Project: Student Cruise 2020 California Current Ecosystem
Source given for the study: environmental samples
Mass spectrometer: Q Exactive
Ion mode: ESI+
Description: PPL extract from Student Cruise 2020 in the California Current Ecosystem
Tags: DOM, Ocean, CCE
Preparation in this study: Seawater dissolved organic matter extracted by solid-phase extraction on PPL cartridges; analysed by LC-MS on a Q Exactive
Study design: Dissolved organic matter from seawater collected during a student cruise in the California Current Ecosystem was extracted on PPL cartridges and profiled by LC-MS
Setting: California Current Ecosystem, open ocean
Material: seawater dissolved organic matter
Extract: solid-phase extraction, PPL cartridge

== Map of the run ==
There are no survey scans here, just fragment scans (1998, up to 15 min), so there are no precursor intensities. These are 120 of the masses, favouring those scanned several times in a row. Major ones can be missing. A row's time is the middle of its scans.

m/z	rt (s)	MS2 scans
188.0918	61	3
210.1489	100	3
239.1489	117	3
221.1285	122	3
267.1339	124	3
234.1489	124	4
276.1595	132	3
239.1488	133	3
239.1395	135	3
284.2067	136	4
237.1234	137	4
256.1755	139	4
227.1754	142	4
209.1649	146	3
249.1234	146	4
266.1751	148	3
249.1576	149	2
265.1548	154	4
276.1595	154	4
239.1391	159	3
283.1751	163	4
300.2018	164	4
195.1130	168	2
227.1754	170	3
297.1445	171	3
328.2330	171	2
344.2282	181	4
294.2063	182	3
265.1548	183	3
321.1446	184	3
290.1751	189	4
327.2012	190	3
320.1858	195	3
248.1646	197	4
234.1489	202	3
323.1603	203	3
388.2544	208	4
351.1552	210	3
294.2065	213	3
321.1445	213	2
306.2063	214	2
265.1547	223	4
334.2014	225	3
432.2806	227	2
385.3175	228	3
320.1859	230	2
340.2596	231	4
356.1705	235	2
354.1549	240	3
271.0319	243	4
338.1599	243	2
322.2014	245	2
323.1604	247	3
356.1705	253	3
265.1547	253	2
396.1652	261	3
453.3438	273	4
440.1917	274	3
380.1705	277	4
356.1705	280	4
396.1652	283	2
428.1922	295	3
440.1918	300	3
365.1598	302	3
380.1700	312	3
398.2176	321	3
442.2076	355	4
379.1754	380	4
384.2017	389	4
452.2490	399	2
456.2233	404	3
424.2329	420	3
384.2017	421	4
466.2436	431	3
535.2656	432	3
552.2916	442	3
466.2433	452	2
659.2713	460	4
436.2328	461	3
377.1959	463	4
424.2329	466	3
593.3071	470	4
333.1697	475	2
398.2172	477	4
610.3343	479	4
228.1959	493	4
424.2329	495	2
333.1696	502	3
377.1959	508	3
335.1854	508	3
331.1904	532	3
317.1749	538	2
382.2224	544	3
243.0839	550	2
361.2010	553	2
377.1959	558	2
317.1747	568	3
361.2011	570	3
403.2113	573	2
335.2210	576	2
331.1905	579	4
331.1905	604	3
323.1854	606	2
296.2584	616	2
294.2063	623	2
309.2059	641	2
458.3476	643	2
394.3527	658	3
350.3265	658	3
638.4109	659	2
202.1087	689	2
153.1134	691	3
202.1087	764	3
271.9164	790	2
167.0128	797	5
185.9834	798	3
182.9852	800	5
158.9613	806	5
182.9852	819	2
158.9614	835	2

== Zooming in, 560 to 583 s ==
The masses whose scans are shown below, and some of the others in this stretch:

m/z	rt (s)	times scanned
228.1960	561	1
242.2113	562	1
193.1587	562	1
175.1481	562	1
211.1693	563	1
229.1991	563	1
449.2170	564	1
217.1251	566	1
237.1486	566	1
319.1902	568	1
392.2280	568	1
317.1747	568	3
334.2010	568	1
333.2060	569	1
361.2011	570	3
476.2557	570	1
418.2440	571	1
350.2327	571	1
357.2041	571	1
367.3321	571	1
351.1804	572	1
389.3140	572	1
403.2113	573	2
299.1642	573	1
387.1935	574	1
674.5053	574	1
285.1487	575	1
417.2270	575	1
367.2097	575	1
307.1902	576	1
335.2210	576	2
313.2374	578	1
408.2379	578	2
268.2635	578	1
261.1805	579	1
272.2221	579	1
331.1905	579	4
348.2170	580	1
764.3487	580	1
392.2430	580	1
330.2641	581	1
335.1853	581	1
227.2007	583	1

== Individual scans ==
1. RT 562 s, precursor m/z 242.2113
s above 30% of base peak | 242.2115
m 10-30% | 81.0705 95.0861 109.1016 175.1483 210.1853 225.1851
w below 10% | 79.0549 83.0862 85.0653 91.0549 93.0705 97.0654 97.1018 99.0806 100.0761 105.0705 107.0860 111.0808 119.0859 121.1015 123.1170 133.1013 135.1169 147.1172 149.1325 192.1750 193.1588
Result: Ion formula C14H28NO2+; adduct and structure open. (p = 1.00).
Annotated peaks:
242.2115 = C14H28NO2+ (precursor)
225.1851 = C14H25O2+
210.1853 = C13H24NO+
193.1588 = C13H21O+
192.1750 = C13H22N+
175.1483 = C13H19+
149.1325 = C11H17+
147.1172 = C11H15+
133.1013 = C10H13+
123.1170 = C9H15+
121.1015 = C9H13+
119.0859 = C9H11+
111.0808 = C7H11O+
109.1016 = C8H13+
107.0860 = C8H11+
105.0705 = C8H9+
100.0761 = C5H10NO+
99.0806 = C6H11O+
97.1018 = C7H13+
97.0654 = C6H9O+
95.0861 = C7H11+
93.0705 = C7H9+
91.0549 = C7H7+
85.0653 = C5H9O+
83.0862 = C6H11+
81.0705 = C6H9+
79.0549 = C6H7+

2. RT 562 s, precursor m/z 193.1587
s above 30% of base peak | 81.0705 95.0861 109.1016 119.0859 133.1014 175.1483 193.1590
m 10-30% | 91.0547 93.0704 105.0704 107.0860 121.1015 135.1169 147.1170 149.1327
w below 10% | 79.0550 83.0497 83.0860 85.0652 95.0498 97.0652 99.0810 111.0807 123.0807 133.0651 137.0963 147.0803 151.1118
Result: Level 3: related to the [M+H-2H2O]+ ion of 12-Hydroxy lauric acid, O=C(O)CCCCCCCCCCCO, with +C (+12.0000 Da). That gives C13H21O+. The link is tentative.
Annotated peaks:
193.1590 = C13H21O+ (precursor)
175.1483 = C13H19+
151.1118 = C10H15O+
149.1327 = C11H17+
147.1170 = C11H15+
137.0963 = C9H13O+
135.1169 = C10H15+
133.1014 = C10H13+
123.0807 = C8H11O+
121.1015 = C9H13+
119.0859 = C9H11+
111.0807 = C7H11O+
109.1016 = C8H13+
107.0860 = C8H11+
105.0704 = C8H9+
99.0810 = C6H11O+
97.0652 = C6H9O+
95.0861 = C7H11+
95.0498 = C6H7O+
93.0704 = C7H9+
91.0547 = C7H7+
85.0652 = C5H9O+
83.0860 = C6H11+
83.0497 = C5H7O+
81.0705 = C6H9+
79.0550 = C6H7+

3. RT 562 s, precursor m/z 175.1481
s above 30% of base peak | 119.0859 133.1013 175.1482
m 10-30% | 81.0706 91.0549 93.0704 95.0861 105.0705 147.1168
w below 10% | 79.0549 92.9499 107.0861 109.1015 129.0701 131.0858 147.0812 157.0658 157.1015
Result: Ion formula C13H19+; adduct and structure open. (p = 1.00).
Annotated peaks:
175.1482 = C13H19+ (precursor)
147.1168 = C11H15+
133.1013 = C10H13+
131.0858 = C10H11+
119.0859 = C9H11+
109.1015 = C8H13+
107.0861 = C8H11+
105.0705 = C8H9+
95.0861 = C7H11+
93.0704 = C7H9+
91.0549 = C7H7+
81.0706 = C6H9+
79.0549 = C6H7+

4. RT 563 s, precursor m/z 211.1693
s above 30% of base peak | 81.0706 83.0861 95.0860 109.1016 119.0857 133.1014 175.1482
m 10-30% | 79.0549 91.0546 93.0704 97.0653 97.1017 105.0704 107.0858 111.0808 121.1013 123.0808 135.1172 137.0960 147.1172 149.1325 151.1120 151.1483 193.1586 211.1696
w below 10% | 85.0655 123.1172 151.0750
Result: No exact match. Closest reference: 3-hydroxylauric acid, CCCCCCCCCC(O)CC(=O)O ([M+H-H2O]+ 199.1693), shifted by +12.0000 (+C). That gives C13H23O2+. The scaffold is a hypothesis.
Annotated peaks:
211.1696 = C13H23O2+ (precursor)
193.1586 = C13H21O+
175.1482 = C13H19+
151.1483 = C11H19+
151.1120 = C10H15O+
149.1325 = C11H17+
147.1172 = C11H15+
137.0960 = C9H13O+
135.1172 = C10H15+
133.1014 = C10H13+
123.1172 = C9H15+
123.0808 = C8H11O+
121.1013 = C9H13+
111.0808 = C7H11O+
109.1016 = C8H13+
107.0858 = C8H11+
105.0704 = C8H9+
97.1017 = C7H13+
97.0653 = C6H9O+
95.0860 = C7H11+
93.0704 = C7H9+
91.0546 = C7H7+
85.0655 = C5H9O+
83.0861 = C6H11+
81.0706 = C6H9+
79.0549 = C6H7+

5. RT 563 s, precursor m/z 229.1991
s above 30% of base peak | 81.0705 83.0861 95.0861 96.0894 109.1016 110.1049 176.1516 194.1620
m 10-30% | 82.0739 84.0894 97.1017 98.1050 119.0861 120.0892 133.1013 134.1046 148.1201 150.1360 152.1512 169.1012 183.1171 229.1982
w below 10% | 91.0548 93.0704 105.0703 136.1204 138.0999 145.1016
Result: Ion formula C13H26NO2+; adduct and structure open. What was isolated is the M+1 isotope of that ion.

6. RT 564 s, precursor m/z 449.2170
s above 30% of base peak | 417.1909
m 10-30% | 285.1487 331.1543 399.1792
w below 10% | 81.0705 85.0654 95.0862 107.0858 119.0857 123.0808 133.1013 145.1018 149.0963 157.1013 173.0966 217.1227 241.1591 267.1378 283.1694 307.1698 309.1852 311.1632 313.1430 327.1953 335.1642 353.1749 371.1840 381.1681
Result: Likely formula C24H32O8 ([M+H]+, ion C24H33O8+). (p = 0.94).
Annotated peaks:
417.1909 = C23H29O7+
353.1749 = C22H25O4+
335.1642 = C22H23O3+
331.1543 = C19H23O5+
309.1852 = C21H25O2+
285.1487 = C18H21O3+
217.1227 = C14H17O2+
107.0858 = C8H11+
81.0705 = C6H9+

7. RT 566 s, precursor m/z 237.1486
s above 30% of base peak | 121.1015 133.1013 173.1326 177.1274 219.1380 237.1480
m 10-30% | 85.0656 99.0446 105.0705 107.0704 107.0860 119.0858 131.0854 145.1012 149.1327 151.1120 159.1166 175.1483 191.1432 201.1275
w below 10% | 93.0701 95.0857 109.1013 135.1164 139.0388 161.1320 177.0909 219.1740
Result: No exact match. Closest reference: Damsin, C=C1C(=O)OC2C1CCC(C)C1CCC(=O)C12C ([M+H]+ 249.1485), shifted by -12.0000 (-C). Likely C14H20O3, observed as [M+H]+. Treat the relationship as a lead only.
Annotated peaks:
237.1480 = C14H21O3+ (precursor)
219.1380 = C14H19O2+
201.1275 = C14H17O+
191.1432 = C13H19O+
177.1274 = C12H17O+
177.0909 = C11H13O2+
175.1483 = C13H19+
173.1326 = C13H17+
161.1320 = C12H17+
159.1166 = C12H15+
149.1327 = C11H17+
145.1012 = C11H13+
135.1164 = C10H15+
133.1013 = C10H13+
131.0854 = C10H11+
121.1015 = C9H13+
119.0858 = C9H11+
109.1013 = C8H13+
107.0860 = C8H11+
105.0705 = C8H9+
95.0857 = C7H11+
93.0701 = C7H9+
85.0656 = C5H9O+

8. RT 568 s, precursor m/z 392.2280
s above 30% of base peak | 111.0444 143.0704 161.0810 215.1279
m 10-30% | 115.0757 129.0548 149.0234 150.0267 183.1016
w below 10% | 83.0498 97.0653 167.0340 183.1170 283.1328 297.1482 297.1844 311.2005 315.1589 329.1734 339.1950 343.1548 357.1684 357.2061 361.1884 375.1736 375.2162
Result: Likely formula C18H30O8 ([M+NH4]+, ion C18H34NO8+). (p = 0.99).
Annotated peaks:
215.1279 = C11H19O4+
183.1016 = C10H15O3+
161.0810 = C7H13O4+
149.0234 = C8H5O3+
143.0704 = C7H11O3+
129.0548 = C6H9O3+
115.0757 = C6H11O2+
111.0444 = C6H7O2+
97.0653 = C6H9O+
83.0498 = C5H7O+

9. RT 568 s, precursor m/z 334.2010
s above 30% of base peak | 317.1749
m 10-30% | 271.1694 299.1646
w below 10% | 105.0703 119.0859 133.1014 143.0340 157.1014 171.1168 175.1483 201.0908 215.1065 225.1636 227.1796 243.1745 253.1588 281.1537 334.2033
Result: Likely formula C19H24O4 ([M+NH4]+, ion C19H28NO4+). (p = 0.99).
Annotated peaks:
334.2033 = C19H28NO4+ (precursor)
317.1749 = C19H25O4+
299.1646 = C19H23O3+
271.1694 = C18H23O2+
253.1588 = C18H21O+
243.1745 = C17H23O+
225.1636 = C17H21+
175.1483 = C13H19+
143.0340 = C6H7O4+
105.0703 = C8H9+

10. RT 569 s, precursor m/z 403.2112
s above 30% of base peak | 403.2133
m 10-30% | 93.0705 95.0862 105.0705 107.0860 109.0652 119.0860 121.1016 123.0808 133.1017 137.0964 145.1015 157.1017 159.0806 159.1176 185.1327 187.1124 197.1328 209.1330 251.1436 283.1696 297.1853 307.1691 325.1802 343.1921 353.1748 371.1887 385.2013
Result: Ion formula C23H31O6+; adduct and structure open. (p = 0.99).
Annotated peaks:
403.2133 = C23H31O6+ (precursor)
385.2013 = C23H29O5+
353.1748 = C22H25O4+
343.1921 = C21H27O4+
325.1802 = C21H25O3+
307.1691 = C21H23O2+
297.1853 = C20H25O2+
283.1696 = C19H23O2+
251.1436 = C18H19O+
209.1330 = C16H17+
197.1328 = C15H17+
187.1124 = C13H15O+
185.1327 = C14H17+
159.1176 = C12H15+
159.0806 = C11H11O+
157.1017 = C12H13+
145.1015 = C11H13+
137.0964 = C9H13O+
133.1017 = C10H13+
123.0808 = C8H11O+
121.1016 = C9H13+
119.0860 = C9H11+
109.0652 = C7H9O+
107.0860 = C8H11+
105.0705 = C8H9+
95.0862 = C7H11+
93.0705 = C7H9+

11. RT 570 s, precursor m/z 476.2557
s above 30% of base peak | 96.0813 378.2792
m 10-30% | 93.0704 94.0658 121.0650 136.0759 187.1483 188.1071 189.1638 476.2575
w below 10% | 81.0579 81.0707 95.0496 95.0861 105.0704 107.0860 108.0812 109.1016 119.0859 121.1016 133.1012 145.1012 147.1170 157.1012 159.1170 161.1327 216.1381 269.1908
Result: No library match. Tentative formulas, best first: C26H39NO5P+, score 0.30. Mass differences fit H3PO4 to 378.2792. Small ions: 161.1327 C12H17+, 159.1170 C12H15+, 157.1012 C12H13+, 147.1170 C11H15+, 145.1012 C11H13+, 136.0759 C8H10NO+, 133.1012 C10H13+, 121.1016 C9H13+, 121.0650 C8H9O+, 119.0859 C9H11+, 109.1016 C8H13+, 108.0812 C7H10N+, 107.0860 C8H11+, 105.0704 C8H9+, 96.0813 C6H10N+, 95.0861 C7H11+, 95.0496 C6H7O+, 94.0658 C6H8N+, 93.0704 C7H9+, 81.0707 C6H9+.

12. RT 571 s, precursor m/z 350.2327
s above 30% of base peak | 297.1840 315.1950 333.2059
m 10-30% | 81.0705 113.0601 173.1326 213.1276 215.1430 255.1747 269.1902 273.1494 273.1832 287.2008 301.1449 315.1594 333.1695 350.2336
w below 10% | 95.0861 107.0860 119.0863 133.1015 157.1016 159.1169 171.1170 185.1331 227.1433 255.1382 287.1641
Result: Likely formula C20H28O4 ([M+NH4]+, ion C20H32NO4+). (p = 0.97).
Annotated peaks:
350.2336 = C20H32NO4+ (precursor)
333.2059 = C20H29O4+
287.2008 = C19H27O2+
287.1641 = C18H23O3+
273.1494 = C17H21O3+
269.1902 = C19H25O+
255.1747 = C18H23O+
255.1382 = C17H19O2+
215.1430 = C15H19O+
185.1331 = C14H17+
173.1326 = C13H17+
171.1170 = C13H15+
159.1169 = C12H15+
157.1016 = C12H13+
133.1015 = C10H13+
119.0863 = C9H11+
113.0601 = C6H9O2+
107.0860 = C8H11+
95.0861 = C7H11+
81.0705 = C6H9+

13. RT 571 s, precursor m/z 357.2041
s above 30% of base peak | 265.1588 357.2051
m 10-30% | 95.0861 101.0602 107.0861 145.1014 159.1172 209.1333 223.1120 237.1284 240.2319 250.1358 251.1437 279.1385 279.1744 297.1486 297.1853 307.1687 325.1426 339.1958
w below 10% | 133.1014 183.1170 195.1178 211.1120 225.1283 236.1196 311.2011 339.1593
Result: Best ion formula, uncertain: C20H30NaO4+. (p = 0.66).
Annotated peaks:
357.2051 = C20H30NaO4+ (precursor)
297.1853 = C20H25O2+
279.1744 = C20H23O+
265.1588 = C19H21O+
251.1437 = C18H19O+
237.1284 = C17H17O+
195.1178 = C15H15+
183.1170 = C14H15+
159.1172 = C12H15+
145.1014 = C11H13+
133.1014 = C10H13+
107.0861 = C8H11+
101.0602 = C5H9O2+
95.0861 = C7H11+

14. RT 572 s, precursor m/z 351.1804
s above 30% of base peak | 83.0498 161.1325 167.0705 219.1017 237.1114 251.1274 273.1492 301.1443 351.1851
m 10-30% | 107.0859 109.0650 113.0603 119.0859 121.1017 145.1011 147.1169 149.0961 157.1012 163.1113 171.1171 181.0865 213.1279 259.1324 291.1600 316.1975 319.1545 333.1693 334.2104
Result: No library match. Formula: undetermined. Mass differences fit CH4O to 319.1545, C2H4O2 to 291.1600, C6H12O6 to 171.1171. Small ions: 171.1171 C13H15+, 161.1325 C12H17+, 157.1012 C12H13+, 147.1169 C11H15+, 145.1011 C11H13+, 121.1017 C9H13+, 119.0859 C9H11+, 113.0603 C6H9O2+, 109.0650 C7H9O+, 107.0859 C8H11+, 83.0498 C5H7O+.

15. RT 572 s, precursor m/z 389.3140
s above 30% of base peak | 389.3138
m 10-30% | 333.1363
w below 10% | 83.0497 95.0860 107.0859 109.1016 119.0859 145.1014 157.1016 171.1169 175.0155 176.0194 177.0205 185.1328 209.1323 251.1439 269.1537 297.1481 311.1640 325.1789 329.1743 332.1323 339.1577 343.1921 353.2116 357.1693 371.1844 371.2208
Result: Ion formula C22H42N2NaO2+; adduct and structure open. Another ion of the same compound would help confirm this.

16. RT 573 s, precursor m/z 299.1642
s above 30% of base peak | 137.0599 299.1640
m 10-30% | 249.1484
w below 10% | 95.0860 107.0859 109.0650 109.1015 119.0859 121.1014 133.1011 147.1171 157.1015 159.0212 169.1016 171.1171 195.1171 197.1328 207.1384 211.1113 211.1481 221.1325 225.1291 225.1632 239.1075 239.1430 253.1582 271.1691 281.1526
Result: Ion formula C19H23O3+; adduct and structure open. (p = 1.00).
Annotated peaks:
299.1640 = C19H23O3+ (precursor)
271.1691 = C18H23O2+
249.1484 = C15H21O3+
239.1430 = C17H19O+
239.1075 = C16H15O2+
221.1325 = C17H17+
211.1481 = C16H19+
207.1384 = C13H19O2+
197.1328 = C15H17+
195.1171 = C15H15+
171.1171 = C13H15+
169.1016 = C13H13+
157.1015 = C12H13+
147.1171 = C11H15+
137.0599 = C8H9O2+
133.1011 = C10H13+
121.1014 = C9H13+
119.0859 = C9H11+
109.1015 = C8H13+
109.0650 = C7H9O+
107.0859 = C8H11+
95.0860 = C7H11+

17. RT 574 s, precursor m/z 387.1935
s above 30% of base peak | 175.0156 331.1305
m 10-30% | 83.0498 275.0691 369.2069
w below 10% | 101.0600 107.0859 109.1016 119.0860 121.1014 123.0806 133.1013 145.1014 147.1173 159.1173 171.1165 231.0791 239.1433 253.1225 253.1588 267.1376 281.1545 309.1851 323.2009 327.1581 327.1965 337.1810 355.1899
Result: Likely formula C21H32O4 ([M+K]+, ion C21H32KO4+). This scan alone may not settle the call. (p = 0.80).
Annotated peaks:
331.1305 = C17H24KO4+
275.0691 = C13H16KO4+
267.1376 = C13H24KO3+
253.1588 = C18H21O+
231.0791 = C12H16KO2+
175.0156 = C8H8KO2+
171.1165 = C13H15+
159.1173 = C12H15+
147.1173 = C11H15+
145.1014 = C11H13+
133.1013 = C10H13+
123.0806 = C8H11O+
121.1014 = C9H13+
119.0860 = C9H11+
109.1016 = C8H13+
107.0859 = C8H11+
101.0600 = C5H9O2+
83.0498 = C5H7O+

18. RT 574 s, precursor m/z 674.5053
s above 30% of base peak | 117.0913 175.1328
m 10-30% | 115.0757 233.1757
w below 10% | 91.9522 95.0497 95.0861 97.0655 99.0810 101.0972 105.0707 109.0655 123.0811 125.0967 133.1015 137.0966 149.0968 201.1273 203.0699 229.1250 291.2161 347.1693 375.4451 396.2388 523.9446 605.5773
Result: Tentatively PPG (11), CC(O)COC(C)COC(C)COC(C)COC(C)COC(C)COC(C)COC(C)COC(C)COC(C)COC(C)CO (C33H68O12, [M+NH4]+). (p = 0.69).
Annotated peaks:
233.1757 = C12H25O4+
175.1328 = C9H19O3+
133.1015 = C10H13+
123.0811 = C8H11O+
117.0913 = C6H13O2+
115.0757 = C6H11O2+
99.0810 = C6H11O+
97.0655 = C6H9O+
Structure candidates for C33H68O12 [M+NH4]+, most likely first:
PPG (11), CC(O)COC(C)COC(C)COC(C)COC(C)COC(C)COC(C)COC(C)COC(C)COC(C)COC(C)CO, p=0.69
none of these, p=0.31

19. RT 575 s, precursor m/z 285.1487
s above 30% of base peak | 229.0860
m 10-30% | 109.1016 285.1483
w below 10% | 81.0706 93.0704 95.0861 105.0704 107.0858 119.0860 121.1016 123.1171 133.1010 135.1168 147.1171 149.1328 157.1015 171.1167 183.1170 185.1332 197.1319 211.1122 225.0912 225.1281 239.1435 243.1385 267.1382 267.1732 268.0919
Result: Ion formula C18H21O3+; adduct and structure open. (p = 1.00).
Annotated peaks:
285.1483 = C18H21O3+ (precursor)
267.1382 = C18H19O2+
239.1435 = C17H19O+
229.0860 = C14H13O3+
225.1281 = C16H17O+
185.1332 = C14H17+
183.1170 = C14H15+
171.1167 = C13H15+
157.1015 = C12H13+
149.1328 = C11H17+
147.1171 = C11H15+
135.1168 = C10H15+
133.1010 = C10H13+
123.1171 = C9H15+
121.1016 = C9H13+
119.0860 = C9H11+
109.1016 = C8H13+
107.0858 = C8H11+
95.0861 = C7H11+
93.0704 = C7H9+
81.0706 = C6H9+

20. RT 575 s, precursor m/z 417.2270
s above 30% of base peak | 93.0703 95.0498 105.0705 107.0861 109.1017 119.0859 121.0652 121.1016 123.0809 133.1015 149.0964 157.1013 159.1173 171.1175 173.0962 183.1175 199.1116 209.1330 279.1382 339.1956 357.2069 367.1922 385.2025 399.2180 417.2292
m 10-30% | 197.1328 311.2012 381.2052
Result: Ion formula C24H33O6+; adduct and structure open. (p = 1.00).
Annotated peaks:
417.2292 = C24H33O6+ (precursor)
399.2180 = C24H31O5+
385.2025 = C23H29O5+
367.1922 = C23H27O4+
357.2069 = C22H29O4+
339.1956 = C22H27O3+
311.2012 = C21H27O2+
209.1330 = C16H17+
199.1116 = C14H15O+
197.1328 = C15H17+
183.1175 = C14H15+
173.0962 = C12H13O+
171.1175 = C13H15+
159.1173 = C12H15+
157.1013 = C12H13+
149.0964 = C10H13O+
133.1015 = C10H13+
123.0809 = C8H11O+
121.1016 = C9H13+
121.0652 = C8H9O+
119.0859 = C9H11+
109.1017 = C8H13+
107.0861 = C8H11+
105.0705 = C8H9+
95.0498 = C6H7O+
93.0703 = C7H9+

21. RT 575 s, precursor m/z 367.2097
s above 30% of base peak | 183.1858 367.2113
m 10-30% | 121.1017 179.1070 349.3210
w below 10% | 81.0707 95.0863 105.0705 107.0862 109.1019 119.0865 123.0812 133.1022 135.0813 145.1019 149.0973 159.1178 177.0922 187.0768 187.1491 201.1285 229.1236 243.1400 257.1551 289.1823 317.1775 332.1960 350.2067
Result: Best ion formula, uncertain: C20H31O6+. (p = 0.68).
Annotated peaks:
367.2113 = C20H31O6+ (precursor)
257.1551 = C17H21O2+
201.1285 = C14H17O+
187.1491 = C14H19+
187.0768 = C12H11O2+
179.1070 = C11H15O2+
177.0922 = C11H13O2+
159.1178 = C12H15+
149.0973 = C10H13O+
145.1019 = C11H13+
135.0813 = C9H11O+
133.1022 = C10H13+
123.0812 = C8H11O+
121.1017 = C9H13+
119.0865 = C9H11+
109.1019 = C8H13+
107.0862 = C8H11+
105.0705 = C8H9+
95.0863 = C7H11+
81.0707 = C6H9+

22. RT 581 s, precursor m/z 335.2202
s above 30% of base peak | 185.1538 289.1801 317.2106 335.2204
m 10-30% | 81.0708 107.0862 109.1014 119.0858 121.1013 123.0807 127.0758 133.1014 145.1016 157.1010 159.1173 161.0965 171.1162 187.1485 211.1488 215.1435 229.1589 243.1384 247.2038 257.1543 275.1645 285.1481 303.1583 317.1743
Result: Likely formula C18H32O4 ([M+Na]+, ion C18H32NaO4+). This scan alone may not settle the call. (p = 0.74).
Annotated peaks:
335.2204 = C18H32NaO4+ (precursor)
317.2106 = C18H30NaO3+
247.2038 = C15H28NaO+
229.1589 = C16H21O+
215.1435 = C15H19O+
211.1488 = C16H19+
185.1538 = C11H21O2+
161.0965 = C11H13O+
159.1173 = C12H15+
157.1010 = C12H13+
145.1016 = C11H13+
133.1014 = C10H13+
127.0758 = C7H11O2+
123.0807 = C8H11O+
121.1013 = C9H13+
119.0858 = C9H11+
109.1014 = C8H13+
107.0862 = C8H11+
81.0708 = C6H9+

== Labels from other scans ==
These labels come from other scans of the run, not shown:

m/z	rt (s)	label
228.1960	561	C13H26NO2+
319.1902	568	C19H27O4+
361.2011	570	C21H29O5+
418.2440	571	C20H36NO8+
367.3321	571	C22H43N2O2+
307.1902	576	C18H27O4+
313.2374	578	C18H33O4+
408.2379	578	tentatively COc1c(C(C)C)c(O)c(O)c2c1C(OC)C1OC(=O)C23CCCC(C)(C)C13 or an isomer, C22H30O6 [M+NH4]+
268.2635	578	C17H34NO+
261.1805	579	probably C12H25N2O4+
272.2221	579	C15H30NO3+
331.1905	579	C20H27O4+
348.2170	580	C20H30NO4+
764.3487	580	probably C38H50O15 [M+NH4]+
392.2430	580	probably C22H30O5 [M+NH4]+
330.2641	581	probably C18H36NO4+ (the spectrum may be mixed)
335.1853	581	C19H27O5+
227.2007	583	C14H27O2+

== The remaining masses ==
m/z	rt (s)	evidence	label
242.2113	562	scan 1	C14H28NO2+
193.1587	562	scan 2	C13H21O+
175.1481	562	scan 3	C13H19+
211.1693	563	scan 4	C13H23O2+
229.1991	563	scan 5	perhaps an isotope peak of C13H26NO2+
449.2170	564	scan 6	probably C24H32O8 [M+H]+
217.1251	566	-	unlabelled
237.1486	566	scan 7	probably C14H20O3 [M+H]+
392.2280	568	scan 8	probably C18H30O8 [M+NH4]+
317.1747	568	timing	probably [M+H]+ of the molecule that gives 334.2010 (C19H24O4)
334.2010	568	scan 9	probably C19H24O4 [M+NH4]+
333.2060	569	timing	probably [M+H]+ of the molecule that gives 350.2327 (C20H28O4)
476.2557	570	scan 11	unlabelled
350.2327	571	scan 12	probably C20H28O4 [M+NH4]+
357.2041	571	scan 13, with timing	tentatively C20H30NaO4+, though it may just be [M+2Na-H]+ of the molecule that gives 335.2210 (C18H32O4)
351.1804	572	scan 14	unlabelled
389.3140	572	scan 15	probably C22H42N2NaO2+
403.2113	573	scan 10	C23H31O6+
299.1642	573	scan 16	C19H23O3+
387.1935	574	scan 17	probably C21H32O4 [M+K]+
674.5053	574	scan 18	tentatively PPG (11), C33H68O12 [M+NH4]+, usually a lab contaminant
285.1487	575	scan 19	C18H21O3+
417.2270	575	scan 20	C24H33O6+
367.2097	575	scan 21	tentatively C20H31O6+
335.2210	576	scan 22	probably C18H32O4 [M+Na]+

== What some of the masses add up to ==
- At 568 s, 2 masses probably come from one molecule, C19H24O4: 334.2010 [M+NH4]+ and 317.1747 [M+H]+.
- At 571 s, 2 masses probably come from one molecule, C20H28O4: 350.2327 [M+NH4]+ and 333.2060 [M+H]+.